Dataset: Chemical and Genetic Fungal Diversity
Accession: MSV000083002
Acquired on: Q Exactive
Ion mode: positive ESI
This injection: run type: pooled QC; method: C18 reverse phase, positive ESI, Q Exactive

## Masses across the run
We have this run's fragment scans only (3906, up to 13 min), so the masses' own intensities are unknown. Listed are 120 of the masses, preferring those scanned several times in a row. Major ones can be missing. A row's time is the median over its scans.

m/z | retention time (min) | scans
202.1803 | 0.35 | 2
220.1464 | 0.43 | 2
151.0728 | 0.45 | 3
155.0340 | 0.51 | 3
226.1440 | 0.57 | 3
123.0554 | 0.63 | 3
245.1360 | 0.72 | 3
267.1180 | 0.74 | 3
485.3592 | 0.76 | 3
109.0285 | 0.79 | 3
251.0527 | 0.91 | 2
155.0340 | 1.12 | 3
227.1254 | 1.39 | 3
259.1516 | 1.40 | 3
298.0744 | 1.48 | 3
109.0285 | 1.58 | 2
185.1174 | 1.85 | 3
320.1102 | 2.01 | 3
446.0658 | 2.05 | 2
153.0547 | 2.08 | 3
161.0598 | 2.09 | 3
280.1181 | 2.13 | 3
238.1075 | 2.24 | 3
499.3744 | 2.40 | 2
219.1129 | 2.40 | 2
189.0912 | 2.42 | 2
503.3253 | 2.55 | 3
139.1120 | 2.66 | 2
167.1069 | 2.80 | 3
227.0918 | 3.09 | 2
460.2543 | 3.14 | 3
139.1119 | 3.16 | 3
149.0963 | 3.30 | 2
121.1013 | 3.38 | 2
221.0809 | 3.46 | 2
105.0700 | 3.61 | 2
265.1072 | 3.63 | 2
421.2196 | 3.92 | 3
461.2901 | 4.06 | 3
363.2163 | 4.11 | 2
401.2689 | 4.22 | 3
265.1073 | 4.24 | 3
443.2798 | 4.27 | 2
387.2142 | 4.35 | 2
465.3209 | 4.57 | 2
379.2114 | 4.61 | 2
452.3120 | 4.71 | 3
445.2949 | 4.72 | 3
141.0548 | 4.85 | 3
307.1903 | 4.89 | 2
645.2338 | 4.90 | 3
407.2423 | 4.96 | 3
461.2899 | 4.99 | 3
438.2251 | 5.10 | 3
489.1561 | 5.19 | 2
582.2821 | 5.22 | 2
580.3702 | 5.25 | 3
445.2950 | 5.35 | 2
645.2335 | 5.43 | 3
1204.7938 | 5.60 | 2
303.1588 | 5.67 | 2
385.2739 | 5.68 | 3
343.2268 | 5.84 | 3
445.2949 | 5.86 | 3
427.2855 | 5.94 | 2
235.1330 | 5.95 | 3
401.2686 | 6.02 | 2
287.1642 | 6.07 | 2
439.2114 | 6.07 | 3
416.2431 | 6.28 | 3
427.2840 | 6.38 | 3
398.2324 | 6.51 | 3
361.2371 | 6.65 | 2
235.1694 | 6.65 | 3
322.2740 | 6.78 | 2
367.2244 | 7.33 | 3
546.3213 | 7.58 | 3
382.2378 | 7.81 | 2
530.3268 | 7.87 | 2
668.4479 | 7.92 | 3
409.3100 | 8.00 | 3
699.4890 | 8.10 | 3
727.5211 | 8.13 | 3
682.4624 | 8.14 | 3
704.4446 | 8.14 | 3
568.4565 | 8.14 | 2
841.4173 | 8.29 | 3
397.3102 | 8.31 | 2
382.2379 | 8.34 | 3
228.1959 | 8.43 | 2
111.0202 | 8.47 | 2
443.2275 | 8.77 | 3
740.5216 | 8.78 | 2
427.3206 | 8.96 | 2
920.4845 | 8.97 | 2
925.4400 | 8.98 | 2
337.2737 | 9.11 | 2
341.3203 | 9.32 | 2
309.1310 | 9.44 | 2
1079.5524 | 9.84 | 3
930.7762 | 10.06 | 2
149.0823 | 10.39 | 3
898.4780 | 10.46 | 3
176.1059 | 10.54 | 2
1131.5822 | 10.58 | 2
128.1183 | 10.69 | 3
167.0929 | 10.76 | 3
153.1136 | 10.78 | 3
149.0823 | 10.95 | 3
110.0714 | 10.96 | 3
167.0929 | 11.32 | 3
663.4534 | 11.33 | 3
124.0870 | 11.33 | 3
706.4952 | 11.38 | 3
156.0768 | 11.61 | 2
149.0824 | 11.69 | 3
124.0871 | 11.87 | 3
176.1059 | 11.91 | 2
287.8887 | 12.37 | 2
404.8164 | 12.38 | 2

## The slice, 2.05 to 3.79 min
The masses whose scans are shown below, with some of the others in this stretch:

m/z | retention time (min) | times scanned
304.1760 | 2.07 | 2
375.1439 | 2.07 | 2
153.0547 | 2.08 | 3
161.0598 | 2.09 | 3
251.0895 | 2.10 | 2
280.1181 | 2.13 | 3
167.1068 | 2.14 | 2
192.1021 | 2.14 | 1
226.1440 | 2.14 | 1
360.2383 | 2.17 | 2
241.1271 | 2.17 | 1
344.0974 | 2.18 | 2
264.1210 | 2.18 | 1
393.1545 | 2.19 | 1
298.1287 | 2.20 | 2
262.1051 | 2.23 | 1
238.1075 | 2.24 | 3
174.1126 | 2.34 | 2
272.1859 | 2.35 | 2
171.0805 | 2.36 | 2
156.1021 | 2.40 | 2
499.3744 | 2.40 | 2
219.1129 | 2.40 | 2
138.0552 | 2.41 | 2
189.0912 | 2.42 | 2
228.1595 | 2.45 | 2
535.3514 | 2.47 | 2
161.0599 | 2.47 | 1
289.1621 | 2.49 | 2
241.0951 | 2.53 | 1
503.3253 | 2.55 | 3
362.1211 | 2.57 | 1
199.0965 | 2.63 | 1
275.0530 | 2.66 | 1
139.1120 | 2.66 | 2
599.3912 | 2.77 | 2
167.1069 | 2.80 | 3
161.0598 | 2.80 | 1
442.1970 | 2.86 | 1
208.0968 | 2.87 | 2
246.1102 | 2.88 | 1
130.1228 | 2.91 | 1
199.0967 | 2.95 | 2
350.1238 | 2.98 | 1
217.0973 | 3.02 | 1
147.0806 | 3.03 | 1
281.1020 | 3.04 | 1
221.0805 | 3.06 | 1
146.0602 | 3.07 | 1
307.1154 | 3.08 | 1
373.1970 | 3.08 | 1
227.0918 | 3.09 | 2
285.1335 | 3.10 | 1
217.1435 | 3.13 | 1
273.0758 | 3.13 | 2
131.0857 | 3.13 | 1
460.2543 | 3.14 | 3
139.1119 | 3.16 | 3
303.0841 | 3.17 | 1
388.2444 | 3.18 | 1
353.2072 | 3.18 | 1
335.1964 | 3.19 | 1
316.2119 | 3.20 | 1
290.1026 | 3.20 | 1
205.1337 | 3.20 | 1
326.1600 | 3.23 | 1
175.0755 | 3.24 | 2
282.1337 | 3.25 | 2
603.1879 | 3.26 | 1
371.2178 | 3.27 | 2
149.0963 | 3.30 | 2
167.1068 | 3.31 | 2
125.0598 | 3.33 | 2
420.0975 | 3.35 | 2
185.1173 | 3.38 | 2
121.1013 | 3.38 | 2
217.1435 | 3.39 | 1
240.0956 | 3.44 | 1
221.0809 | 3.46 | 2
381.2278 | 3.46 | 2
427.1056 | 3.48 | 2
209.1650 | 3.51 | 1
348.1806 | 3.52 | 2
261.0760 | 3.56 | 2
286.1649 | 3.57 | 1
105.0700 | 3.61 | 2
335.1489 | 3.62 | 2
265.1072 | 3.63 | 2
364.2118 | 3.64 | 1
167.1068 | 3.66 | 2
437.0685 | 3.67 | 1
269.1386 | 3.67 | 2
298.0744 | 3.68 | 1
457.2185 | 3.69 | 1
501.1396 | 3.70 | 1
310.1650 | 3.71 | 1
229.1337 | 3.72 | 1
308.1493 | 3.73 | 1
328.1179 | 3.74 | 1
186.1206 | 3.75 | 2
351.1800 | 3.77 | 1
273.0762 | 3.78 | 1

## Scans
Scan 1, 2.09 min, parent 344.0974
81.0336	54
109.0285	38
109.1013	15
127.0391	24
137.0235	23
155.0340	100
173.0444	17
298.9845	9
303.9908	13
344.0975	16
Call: Ion C14H18NO9+, likely [M+NH4]+ of C14H14O9; structure open. Confidence 0.80.
Annotated peaks:
- 344.0975: C14H18NO9+ (precursor)
- 173.0444: C7H9O5+
- 155.0340: C7H7O4+
- 137.0235: C7H5O3+
- 127.0391: C6H7O3+
- 109.1013: C8H13+
- 109.0285: C6H5O2+
- 81.0336: C5H5O+

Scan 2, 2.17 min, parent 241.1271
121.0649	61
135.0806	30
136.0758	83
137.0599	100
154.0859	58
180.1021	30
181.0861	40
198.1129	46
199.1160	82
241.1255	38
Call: The ion is C12H18NO4+. What was isolated is the M+1 isotope of that ion. Confidence 0.92.

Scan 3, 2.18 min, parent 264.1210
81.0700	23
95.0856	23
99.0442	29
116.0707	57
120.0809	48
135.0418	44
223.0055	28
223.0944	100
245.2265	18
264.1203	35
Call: Best ion formula, uncertain: C12H19NNaO4+. A better scan would help confirm this. Confidence 0.69.
Annotated peaks:
- 264.1203: C12H19NNaO4+ (precursor)
- 223.0944: C10H16NaO4+ (C2H3N lost)
- 135.0418: C6H8NaO2+
- 120.0809: C8H10N+
- 116.0707: C5H10NO2+
- 99.0442: C5H7O2+
- 95.0856: C7H11+
- 81.0700: C6H9+

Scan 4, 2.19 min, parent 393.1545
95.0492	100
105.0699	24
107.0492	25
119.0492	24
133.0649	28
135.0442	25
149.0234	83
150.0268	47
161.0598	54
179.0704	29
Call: Best ion formula, uncertain: C20H25O8+. Confidence 0.81.
Annotated peaks:
- 179.0704: C10H11O3+
- 161.0598: C10H9O2+
- 149.0234: C8H5O3+
- 135.0442: C8H7O2+
- 133.0649: C9H9O+
- 119.0492: C8H7O+
- 107.0492: C7H7O+
- 105.0699: C8H9+
- 95.0492: C6H7O+
Chance of each structure:
- Vermiculine, CC(=O)CC1CCC(=O)C=CC(=O)OC(CC(C)=O)CCC(=O)C=CC(=O)O1 as [M+H]+, p=19%
- Diplopyrone, CC(O)C1C=CC2OC(=O)C=CC2O1 as [2M+H]+, p=10%
- Diplobifuranylone D, CC(O)C1C=CC(C2C=CC(=O)O2)O1 as [2M+H]+, p=3%
- other, p=68%

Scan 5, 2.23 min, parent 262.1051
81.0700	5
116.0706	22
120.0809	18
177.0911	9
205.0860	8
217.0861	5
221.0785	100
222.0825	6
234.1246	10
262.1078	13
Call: The ion is C12H17NNaO4+. This ion alone may not settle the call. Confidence 0.94.
Annotated peaks:
- 262.1078: C12H17NNaO4+ (precursor)
- 221.0785: C10H14NaO4+ (C2H3N lost)
- 205.0860: C12H13O3+
- 177.0911: C11H13O2+ (CH4NNaO2 lost)
- 120.0809: C8H10N+
- 116.0706: C5H10NO2+
- 81.0700: C6H9+

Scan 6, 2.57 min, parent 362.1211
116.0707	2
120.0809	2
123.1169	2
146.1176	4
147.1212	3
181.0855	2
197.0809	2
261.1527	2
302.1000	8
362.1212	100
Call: Ion C16H21NNaO7+, likely [M+Na]+ of C16H21NO7; structure open. This ion alone may not settle the call. Confidence 0.91.
Annotated peaks:
- 362.1212: C16H21NNaO7+ (precursor)
- 302.1000: C14H17NNaO5+ (C2H4O2 lost)
- 197.0809: C10H13O4+
- 181.0855: C10H13O3+
- 146.1176: C7H16NO2+
- 123.1169: C9H15+
- 120.0809: C8H10N+
- 116.0707: C5H10NO2+

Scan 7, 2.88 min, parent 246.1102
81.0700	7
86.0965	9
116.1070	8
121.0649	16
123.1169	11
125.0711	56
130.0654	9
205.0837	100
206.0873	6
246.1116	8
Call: The ion is C12H17NNaO3+. This ion alone may not settle the call. Confidence 0.97.
Annotated peaks:
- 246.1116: C12H17NNaO3+ (precursor)
- 205.0837: C10H14NaO3+ (C2H3N lost)
- 130.0654: C9H8N+
- 123.1169: C9H15+
- 121.0649: C8H9O+
- 116.1070: C6H14NO+
- 86.0965: C5H12N+
- 81.0700: C6H9+

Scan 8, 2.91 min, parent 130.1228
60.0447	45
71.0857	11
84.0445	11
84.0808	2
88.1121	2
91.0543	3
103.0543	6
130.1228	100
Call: Ion C7H16NO+, likely [M+H]+ of C7H15NO; structure open. Confidence 0.91.
Annotated peaks:
- 130.1228: C7H16NO+ (precursor)
- 88.1121: C5H14N+ (C2H2O lost)
- 84.0808: C5H10N+ (C2H6O lost)
- 71.0857: C5H11+ (C2H5NO lost)
- 60.0447: C2H6NO+ (C5H10 lost)
Chance of each structure for C7H15NO [M+H]+:
- N-(2-methylbutyl)acetamide, CCC(C)CNC(C)=O, p=11%
- N-pentylacetamide, CCCCCNC(C)=O, p=9%
- N-(3-Methylbutyl)acetamide, CC(=O)NCCC(C)C, p=7%
- other, p=73%

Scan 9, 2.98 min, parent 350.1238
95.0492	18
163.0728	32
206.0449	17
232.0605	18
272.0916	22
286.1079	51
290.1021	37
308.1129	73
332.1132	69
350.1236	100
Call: Ion C17H20NO7+, likely [M+H]+ of C17H19NO7; structure open. Confidence 0.90.
Annotated peaks:
- 350.1236: C17H20NO7+ (precursor)
- 332.1132: C17H18NO6+ (H2O lost)
- 308.1129: C15H18NO6+ (C2H2O lost)
- 290.1021: C15H16NO5+ (C2H4O2 lost)
- 286.1079: C16H16NO4+ (CH2O2 + H2O lost)
- 272.0916: C15H14NO4+ (C2H6O3 lost)
- 232.0605: C12H10NO4+
- 206.0449: C10H8NO4+
- 95.0492: C6H7O+

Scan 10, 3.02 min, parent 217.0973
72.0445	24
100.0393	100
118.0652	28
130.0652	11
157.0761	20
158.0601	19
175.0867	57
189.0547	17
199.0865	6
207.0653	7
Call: The ion is C12H13N2O2+. Confidence 1.00. Likely class: Indoles and derivatives.
Annotated peaks:
- 199.0865: C12H11N2O+ (H2O lost)
- 175.0867: C10H11N2O+ (C2H2O lost)
- 158.0601: C10H8NO+ (C2H5NO lost)
- 157.0761: C10H9N2+ (C2H4O2 lost)
- 130.0652: C9H8N+ (C3H5NO2 lost)
- 118.0652: C8H8N+ (C4H5NO2 lost)
- 100.0393: C4H6NO2+
- 72.0445: C3H6NO+

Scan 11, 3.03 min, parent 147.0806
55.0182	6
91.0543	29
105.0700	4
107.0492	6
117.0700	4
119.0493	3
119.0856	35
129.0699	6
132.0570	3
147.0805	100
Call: The ion is C10H11O+. Confidence 1.00.
Annotated peaks:
- 147.0805: C10H11O+ (precursor)
- 129.0699: C10H9+ (H2O lost)
- 119.0856: C9H11+ (CO lost)
- 119.0493: C8H7O+ (C2H4 lost)
- 117.0700: C9H9+ (CH2O lost)
- 107.0492: C7H7O+ (C3H4 lost)
- 105.0700: C8H9+ (C2H2O lost)
- 91.0543: C7H7+ (C3H4O lost)
- 55.0182: C3H3O+ (C7H8 lost)

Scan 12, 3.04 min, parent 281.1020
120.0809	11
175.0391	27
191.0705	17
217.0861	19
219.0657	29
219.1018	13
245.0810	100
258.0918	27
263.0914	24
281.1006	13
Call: C14H17O6+ fits the precursor's mass; [M+H]+ of C14H16O6. Structure not assigned.
Annotated peaks:
- 281.1006: C14H17O6+ (precursor)
- 263.0914: C14H15O5+ (H2O lost)
- 245.0810: C14H13O4+ (2 H2O lost)
- 219.1018: C13H15O3+ (CH2O3 lost)
- 219.0657: C12H11O4+ (C2H6O2 lost)
- 217.0861: C13H13O3+ (CH2O2 + H2O lost)
- 191.0705: C11H11O3+ (C3H6O3 lost)
- 175.0391: C10H7O3+

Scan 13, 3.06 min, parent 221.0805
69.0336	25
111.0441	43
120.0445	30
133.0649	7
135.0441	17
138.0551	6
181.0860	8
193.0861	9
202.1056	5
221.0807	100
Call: The ion is C12H13O4+. Confidence 0.91.
Annotated peaks:
- 221.0807: C12H13O4+ (precursor)
- 193.0861: C11H13O3+ (CO lost)
- 135.0441: C8H7O2+ (C4H6O2 lost)
- 133.0649: C9H9O+ (C3H4O3 lost)
- 111.0441: C6H7O2+
- 69.0336: C4H5O+

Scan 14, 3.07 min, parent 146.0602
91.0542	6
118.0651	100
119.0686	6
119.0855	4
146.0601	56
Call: The ion is C9H8NO+. Confidence 1.00.
Annotated peaks:
- 146.0601: C9H8NO+ (precursor)
- 118.0651: C8H8N+ (CO lost)
- 91.0542: C7H7+ (C2HNO lost)

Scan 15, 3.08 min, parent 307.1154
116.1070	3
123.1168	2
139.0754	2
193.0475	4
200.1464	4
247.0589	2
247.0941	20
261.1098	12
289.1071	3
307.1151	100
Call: Ion C14H20NaO6+, likely [M+Na]+ of C14H20O6; structure open. Confidence 0.92.
Annotated peaks:
- 307.1151: C14H20NaO6+ (precursor)
- 261.1098: C13H18NaO4+ (CH2O2 lost)
- 247.0941: C12H16NaO4+ (C2H4O2 lost)
- 193.0475: C8H10NaO4+
- 139.0754: C8H11O2+
- 123.1168: C9H15+

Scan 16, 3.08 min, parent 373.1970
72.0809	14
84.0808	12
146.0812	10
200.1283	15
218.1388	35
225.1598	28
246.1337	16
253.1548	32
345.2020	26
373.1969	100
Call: Ion C17H29N2O7+, likely [M+H]+ of C17H28N2O7; structure open. Confidence 0.85.
Annotated peaks:
- 373.1969: C17H29N2O7+ (precursor)
- 345.2020: C16H29N2O6+ (CO lost)
- 253.1548: C13H21N2O3+
- 246.1337: C11H20NO5+
- 225.1598: C12H21N2O2+
- 218.1388: C10H20NO4+
- 200.1283: C10H18NO3+
- 146.0812: C6H12NO3+
- 84.0808: C5H10N+
- 72.0809: C4H10N+

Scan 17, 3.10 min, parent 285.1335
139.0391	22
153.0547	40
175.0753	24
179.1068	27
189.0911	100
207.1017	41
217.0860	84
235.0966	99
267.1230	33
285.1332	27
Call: Appears at about the same time as scan 15, and together they fit one molecule, C14H20O6, as [M+Na]+ there and [M+H]+ here. That would make the ion C14H21O6+.
Annotated peaks:
- 285.1332: C14H21O6+ (precursor)
- 267.1230: C14H19O5+ (H2O lost)
- 235.0966: C13H15O4+
- 217.0860: C13H13O3+
- 207.1017: C12H15O3+ (C2H6O3 lost)
- 189.0911: C12H13O2+
- 179.1068: C11H15O2+
- 175.0753: C11H11O2+
- 153.0547: C8H9O3+
- 139.0391: C7H7O3+

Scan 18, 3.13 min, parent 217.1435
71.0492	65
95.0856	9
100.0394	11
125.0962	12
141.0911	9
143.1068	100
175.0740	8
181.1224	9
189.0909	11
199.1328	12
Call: Ion C11H21O4+, likely [M+H]+ of C11H20O4; structure open. Confidence 0.90.
Annotated peaks:
- 199.1328: C11H19O3+ (H2O lost)
- 181.1224: C11H17O2+ (2 H2O lost)
- 143.1068: C8H15O2+ (C3H6O2 lost)
- 141.0911: C8H13O2+ (C3H8O2 lost)
- 125.0962: C8H13O+ (C3H8O3 lost)
- 95.0856: C7H11+
- 71.0492: C4H7O+

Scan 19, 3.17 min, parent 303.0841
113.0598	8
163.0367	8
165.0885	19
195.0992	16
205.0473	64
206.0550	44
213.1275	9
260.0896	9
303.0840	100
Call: Ion C14H16NaO6+, likely [M+Na]+ of C14H16O6; structure open. Confidence 0.96.
Annotated peaks:
- 303.0840: C14H16NaO6+ (precursor)
- 206.0550: C9H11NaO4+•
- 205.0473: C9H10NaO4+ (C5H6O2 lost)
- 163.0367: C7H8NaO3+
- 113.0598: C6H9O2+
Chance of each structure for C14H16O6 [M+Na]+:
- COc1cc(C(C)(O)C2OC(=O)C=C2C)oc(=O)c1C (in silico), p=14%
- COC1=CC(=O)OC2(C)C1C1C(OC)=CC(=O)OC12C, p=4%
- other, p=82%

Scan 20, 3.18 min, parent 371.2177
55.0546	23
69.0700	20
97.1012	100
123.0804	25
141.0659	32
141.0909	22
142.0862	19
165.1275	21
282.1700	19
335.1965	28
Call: Best ion formula, uncertain: C18H31N2O6+. This ion alone may not settle the call. Confidence 0.88.
Annotated peaks:
- 335.1965: C18H27N2O4+ (2 H2O lost)
- 282.1700: C15H24NO4+ (C3H7NO2 lost)
- 165.1275: C11H17O+
- 142.0862: C7H12NO2+
- 141.0909: C8H13O2+
- 141.0659: C6H9N2O2+
- 123.0804: C8H11O+
- 97.1012: C7H13+
- 69.0700: C5H9+
- 55.0546: C4H7+

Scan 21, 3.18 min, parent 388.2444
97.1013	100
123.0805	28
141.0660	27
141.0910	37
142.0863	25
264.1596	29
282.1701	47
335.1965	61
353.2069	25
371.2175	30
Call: Ion C18H34N3O6+, likely [M+NH4]+ of C18H30N2O6; structure open. Confidence 0.80.
Annotated peaks:
- 371.2175: C18H31N2O6+ (NH3 lost)
- 353.2069: C18H29N2O5+ (H2O + NH3 lost)
- 335.1965: C18H27N2O4+ (2 H2O + NH3 lost)
- 282.1701: C15H24NO4+
- 264.1596: C15H22NO3+
- 142.0863: C7H12NO2+
- 141.0910: C8H13O2+
- 141.0660: C6H9N2O2+
- 123.0805: C8H11O+
- 97.1013: C7H13+

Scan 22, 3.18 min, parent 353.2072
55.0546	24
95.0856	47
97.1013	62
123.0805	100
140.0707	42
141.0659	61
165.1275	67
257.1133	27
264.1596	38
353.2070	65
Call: Comes out with scan 21, and together they fit one molecule, C18H30N2O6, as [M+NH4]+ there and [M+H-H2O]+ here. The ion is then C18H29N2O5+.
Annotated peaks:
- 353.2070: C18H29N2O5+ (precursor)
- 264.1596: C15H22NO3+ (C3H7NO2 lost)
- 257.1133: C11H17N2O5+ (C7H12 lost)
- 165.1275: C11H17O+
- 141.0659: C6H9N2O2+
- 140.0707: C7H10NO2+
- 123.0805: C8H11O+
- 97.1013: C7H13+
- 95.0856: C7H11+
- 55.0546: C4H7+

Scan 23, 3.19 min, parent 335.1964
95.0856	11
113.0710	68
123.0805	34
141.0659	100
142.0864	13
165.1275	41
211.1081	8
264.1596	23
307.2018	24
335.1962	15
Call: Comes out with scan 21, and the two masses fit one molecule, C18H30N2O6, as [M+NH4]+ there and [M+H-2H2O]+ here. The ion is then C18H27N2O4+.
Annotated peaks:
- 335.1962: C18H27N2O4+ (precursor)
- 307.2018: C17H27N2O3+ (CO lost)
- 264.1596: C15H22NO3+ (C3H5NO lost)
- 211.1081: C10H15N2O3+
- 165.1275: C11H17O+
- 142.0864: C7H12NO2+
- 141.0659: C6H9N2O2+
- 123.0805: C8H11O+
- 113.0710: C5H9N2O+
- 95.0856: C7H11+

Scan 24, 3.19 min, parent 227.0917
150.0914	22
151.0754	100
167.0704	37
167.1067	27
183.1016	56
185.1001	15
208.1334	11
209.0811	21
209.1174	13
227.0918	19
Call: Ion C11H15O5+, likely [M+H]+ of C11H14O5; structure open. Confidence 0.95.
Annotated peaks:
- 227.0918: C11H15O5+ (precursor)
- 209.0811: C11H13O4+ (H2O lost)
- 183.1016: C10H15O3+ (CO2 lost)
- 167.0704: C9H11O3+ (C2H4O2 lost)
- 151.0754: C9H11O2+ (C2H4O3 lost)
Chance of each structure for C11H14O5 [M+H]+:
- COC1=CC(=O)OC2(C)OCC(C)C(O)=C12, p=8%
- Sarracenin, COC(=O)C1=COC2OC3CC1C2C(C)O3, p=3%
- COC(=O)C1=COC2OC3OC(C)CC2C13, p=3%
- other, p=86%

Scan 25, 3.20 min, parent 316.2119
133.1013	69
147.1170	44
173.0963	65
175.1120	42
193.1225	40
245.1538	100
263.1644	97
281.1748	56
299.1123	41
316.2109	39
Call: The ion is C16H30NO5+. Confidence 0.98.
Annotated peaks:
- 316.2109: C16H30NO5+ (precursor)
- 281.1748: C16H25O4+ (H2O + NH3 lost)
- 263.1644: C16H23O3+ (2 H2O + NH3 lost)
- 245.1538: C16H21O2+
- 173.0963: C12H13O+
- 147.1170: C11H15+
- 133.1013: C10H13+

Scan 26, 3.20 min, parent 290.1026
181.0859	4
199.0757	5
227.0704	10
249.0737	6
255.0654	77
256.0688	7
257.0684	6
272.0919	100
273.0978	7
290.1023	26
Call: The ion is C15H16NO5+. Confidence 1.00.
Annotated peaks:
- 290.1023: C15H16NO5+ (precursor)
- 272.0919: C15H14NO4+ (H2O lost)
- 255.0654: C15H11O4+ (H2O + NH3 lost)
- 227.0704: C14H11O3+ (CH5NO2 lost)
- 199.0757: C13H11O2+ (C2H5NO3 lost)
- 181.0859: C10H13O3+

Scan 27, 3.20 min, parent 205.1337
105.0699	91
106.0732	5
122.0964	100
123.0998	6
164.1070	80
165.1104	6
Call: The ion is C12H17N2O+. Confidence 1.00.
Annotated peaks:
- 164.1070: C10H14NO+ (C2H3N lost)
- 122.0964: C8H12N+ (C4H5NO lost)
- 105.0699: C8H9+

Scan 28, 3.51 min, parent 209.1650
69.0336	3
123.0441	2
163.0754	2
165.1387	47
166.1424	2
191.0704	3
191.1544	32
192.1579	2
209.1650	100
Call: Ion C12H21N2O+, likely [M+H]+ of C12H20N2O; structure open. Confidence 0.92.
Annotated peaks:
- 209.1650: C12H21N2O+ (precursor)
- 191.1544: C12H19N2+ (H2O lost)
- 165.1387: C10H17N2+ (C2H4O lost)
- 69.0336: C4H5O+

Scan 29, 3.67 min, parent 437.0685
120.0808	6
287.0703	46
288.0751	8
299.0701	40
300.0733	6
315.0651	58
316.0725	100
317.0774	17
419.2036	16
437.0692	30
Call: Small ions: 120.0808 C8H10N+. Formula candidates: C15H21N2O9S2+ 0.33. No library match.

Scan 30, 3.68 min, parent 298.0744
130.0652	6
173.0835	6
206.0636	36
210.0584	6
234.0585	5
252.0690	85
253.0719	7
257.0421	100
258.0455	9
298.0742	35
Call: Best ion formula, uncertain: C13H16NO5S+. Confidence 0.57.
Annotated peaks:
- 298.0742: C13H16NO5S+ (precursor)
- 252.0690: C12H14NO3S+ (CH2O2 lost)
- 234.0585: C12H12NO2S+ (CH2O2 + H2O lost)
- 210.0584: C10H12NO2S+ (C3H4O3 lost)
- 206.0636: C11H12NOS+ (C2H4O4 lost)
- 130.0652: C9H8N+

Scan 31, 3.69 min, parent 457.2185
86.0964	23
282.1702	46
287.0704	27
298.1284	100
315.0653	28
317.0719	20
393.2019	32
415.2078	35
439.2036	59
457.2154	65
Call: Neutral losses: C2H2O to 415.2078, CH2O2 + H2O to 393.2019. Small ions: 86.0964 C5H12N+. Commonly read as 86.0964 (leucine or isoleucine immonium), though other structures fit. No formula scored well. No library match.

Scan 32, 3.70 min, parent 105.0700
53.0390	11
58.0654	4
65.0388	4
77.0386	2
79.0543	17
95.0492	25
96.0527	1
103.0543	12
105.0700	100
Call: The ion is C8H9+.

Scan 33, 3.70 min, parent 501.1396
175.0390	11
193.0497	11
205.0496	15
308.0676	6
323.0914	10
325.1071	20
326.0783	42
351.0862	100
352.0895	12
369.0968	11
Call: Ion C25H25O11+, likely [M+H]+ of C25H24O11; structure open. Confidence 0.75.
Annotated peaks:
- 369.0968: C20H17O7+
- 351.0862: C20H15O6+
- 326.0783: C18H14O6+•
- 325.1071: C19H17O5+
- 323.0914: C19H15O5+
- 205.0496: C11H9O4+
- 193.0497: C10H9O4+
- 175.0390: C10H7O3+

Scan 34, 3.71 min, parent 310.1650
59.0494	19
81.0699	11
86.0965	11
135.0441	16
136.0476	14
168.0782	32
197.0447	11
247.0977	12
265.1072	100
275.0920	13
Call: Ion C16H24NO5+, likely [M+NH4]+ of C16H20O5; structure open. Confidence 0.83.
Annotated peaks:
- 265.1072: C14H17O5+ (C2H7N lost)
- 197.0447: C9H9O5+
- 168.0782: C9H12O3+•
- 135.0441: C8H7O2+
- 81.0699: C6H9+
- 59.0494: C3H7O+

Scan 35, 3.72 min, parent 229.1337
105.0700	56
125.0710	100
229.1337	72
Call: Ion C14H17N2O+, likely [M+H]+ of C14H16N2O; structure open. Confidence 0.88.
Annotated peaks:
- 229.1337: C14H17N2O+ (precursor)
- 125.0710: C6H9N2O+
- 105.0700: C8H9+

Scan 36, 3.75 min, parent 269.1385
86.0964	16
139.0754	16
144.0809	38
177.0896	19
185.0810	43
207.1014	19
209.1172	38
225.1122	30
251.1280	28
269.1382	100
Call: Neutral losses: H2O to 251.1280, C2H4O2 to 209.1172. Small ions: 144.0809 C10H10N+, 86.0964 C5H12N+. Commonly read as 86.0964 (leucine or isoleucine immonium), though other structures fit. No formula scored well. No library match.

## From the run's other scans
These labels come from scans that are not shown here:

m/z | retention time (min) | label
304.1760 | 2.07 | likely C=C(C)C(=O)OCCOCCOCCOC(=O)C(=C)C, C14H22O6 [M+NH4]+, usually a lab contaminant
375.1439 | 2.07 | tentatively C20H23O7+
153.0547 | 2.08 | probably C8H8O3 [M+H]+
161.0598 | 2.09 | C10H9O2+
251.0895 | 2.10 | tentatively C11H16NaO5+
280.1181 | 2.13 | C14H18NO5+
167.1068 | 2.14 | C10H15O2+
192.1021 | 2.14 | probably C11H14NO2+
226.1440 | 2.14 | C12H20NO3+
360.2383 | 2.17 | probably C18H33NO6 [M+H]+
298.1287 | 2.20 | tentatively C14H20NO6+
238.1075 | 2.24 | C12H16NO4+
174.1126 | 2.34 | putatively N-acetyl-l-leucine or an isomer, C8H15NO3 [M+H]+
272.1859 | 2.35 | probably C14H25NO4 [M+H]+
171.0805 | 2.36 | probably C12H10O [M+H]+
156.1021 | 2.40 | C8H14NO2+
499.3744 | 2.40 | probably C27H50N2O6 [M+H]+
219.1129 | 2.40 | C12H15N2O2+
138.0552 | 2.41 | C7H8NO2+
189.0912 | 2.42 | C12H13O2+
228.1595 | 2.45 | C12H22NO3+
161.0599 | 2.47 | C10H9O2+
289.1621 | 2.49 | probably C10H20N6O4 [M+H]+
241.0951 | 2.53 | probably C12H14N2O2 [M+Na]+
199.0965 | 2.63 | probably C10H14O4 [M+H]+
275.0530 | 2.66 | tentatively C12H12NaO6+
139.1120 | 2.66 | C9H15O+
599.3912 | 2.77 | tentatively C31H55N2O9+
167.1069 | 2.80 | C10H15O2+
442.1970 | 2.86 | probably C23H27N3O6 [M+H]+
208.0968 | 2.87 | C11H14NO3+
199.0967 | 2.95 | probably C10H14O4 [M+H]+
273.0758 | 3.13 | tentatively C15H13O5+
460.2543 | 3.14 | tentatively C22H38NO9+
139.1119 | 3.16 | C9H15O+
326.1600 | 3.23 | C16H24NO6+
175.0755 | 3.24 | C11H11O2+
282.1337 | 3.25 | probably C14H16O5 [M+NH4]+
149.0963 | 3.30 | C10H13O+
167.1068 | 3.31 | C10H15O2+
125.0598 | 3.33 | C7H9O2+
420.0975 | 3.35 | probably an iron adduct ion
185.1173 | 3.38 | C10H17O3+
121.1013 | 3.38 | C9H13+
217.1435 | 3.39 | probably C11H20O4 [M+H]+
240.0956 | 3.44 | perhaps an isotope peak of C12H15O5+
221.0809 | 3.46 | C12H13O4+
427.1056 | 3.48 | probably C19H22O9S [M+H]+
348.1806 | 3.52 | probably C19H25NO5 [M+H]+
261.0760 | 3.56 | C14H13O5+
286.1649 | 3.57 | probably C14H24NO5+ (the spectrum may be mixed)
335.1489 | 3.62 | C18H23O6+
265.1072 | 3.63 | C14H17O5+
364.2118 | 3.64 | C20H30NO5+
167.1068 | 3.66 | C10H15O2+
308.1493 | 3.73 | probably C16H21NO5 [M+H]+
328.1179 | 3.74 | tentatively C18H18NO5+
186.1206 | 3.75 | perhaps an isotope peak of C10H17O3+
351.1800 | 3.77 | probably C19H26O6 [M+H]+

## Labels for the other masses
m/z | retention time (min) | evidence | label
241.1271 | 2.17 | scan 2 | perhaps an isotope peak of C12H18NO4+
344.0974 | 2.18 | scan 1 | probably C14H14O9 [M+NH4]+
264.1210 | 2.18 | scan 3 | tentatively C12H19NNaO4+
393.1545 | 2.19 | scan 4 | tentatively C20H25O8+
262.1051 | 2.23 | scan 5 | probably C12H17NNaO4+
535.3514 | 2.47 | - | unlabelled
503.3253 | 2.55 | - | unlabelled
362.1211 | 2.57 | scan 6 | probably C16H21NO7 [M+Na]+
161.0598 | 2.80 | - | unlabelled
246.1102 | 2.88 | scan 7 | probably C12H17NNaO3+
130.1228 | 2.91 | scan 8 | probably C7H15NO [M+H]+
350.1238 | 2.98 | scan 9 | probably C17H19NO7 [M+H]+
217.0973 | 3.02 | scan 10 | C12H13N2O2+
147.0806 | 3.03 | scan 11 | C10H11O+
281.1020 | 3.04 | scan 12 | probably C14H16O6 [M+H]+
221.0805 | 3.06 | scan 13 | C12H13O4+
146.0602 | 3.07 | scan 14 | C9H8NO+
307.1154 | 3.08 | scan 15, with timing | probably [M+Na]+ of the molecule that gives 285.1335 (C14H20O6)
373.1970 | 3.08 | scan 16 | probably C17H28N2O7 [M+H]+
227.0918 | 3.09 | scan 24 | probably C11H14O5 [M+H]+
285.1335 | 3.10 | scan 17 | probably C14H20O6 [M+H]+
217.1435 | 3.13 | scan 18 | probably C11H20O4 [M+H]+
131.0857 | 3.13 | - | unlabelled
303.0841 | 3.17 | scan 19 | probably C14H16O6 [M+Na]+
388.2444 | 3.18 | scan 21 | probably C18H30N2O6 [M+NH4]+
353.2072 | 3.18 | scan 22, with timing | probably [M+H-H2O]+ of the molecule that gives 388.2444 (C18H30N2O6)
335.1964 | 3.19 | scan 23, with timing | probably [M+H-2H2O]+ of the molecule that gives 388.2444 (C18H30N2O6)
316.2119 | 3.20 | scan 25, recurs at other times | C16H30NO5+ (perhaps background, or a peak's tail)
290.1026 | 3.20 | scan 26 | C15H16NO5+
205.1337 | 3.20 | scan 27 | C12H17N2O+
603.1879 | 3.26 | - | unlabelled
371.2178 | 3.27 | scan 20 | tentatively C18H31N2O6+
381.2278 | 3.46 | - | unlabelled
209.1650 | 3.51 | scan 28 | probably C12H20N2O [M+H]+
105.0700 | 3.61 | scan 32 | probably C8H9+
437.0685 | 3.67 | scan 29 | unlabelled
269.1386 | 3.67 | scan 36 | unlabelled
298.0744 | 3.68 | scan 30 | tentatively C13H16NO5S+
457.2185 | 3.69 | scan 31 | unlabelled
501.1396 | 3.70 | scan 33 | probably C25H24O11 [M+H]+
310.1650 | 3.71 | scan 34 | probably C16H20O5 [M+NH4]+
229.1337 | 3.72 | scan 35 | probably C14H16N2O [M+H]+
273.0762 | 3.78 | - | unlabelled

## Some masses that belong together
- At 3.10 min, 2 masses probably come from one molecule, C14H20O6: 285.1335 [M+H]+ and 307.1154 [M+Na]+.
- At 3.18 min, 3 masses probably come from one molecule, C18H30N2O6: 388.2444 [M+NH4]+, 353.2072 [M+H-H2O]+ and 335.1964 [M+H-2H2O]+.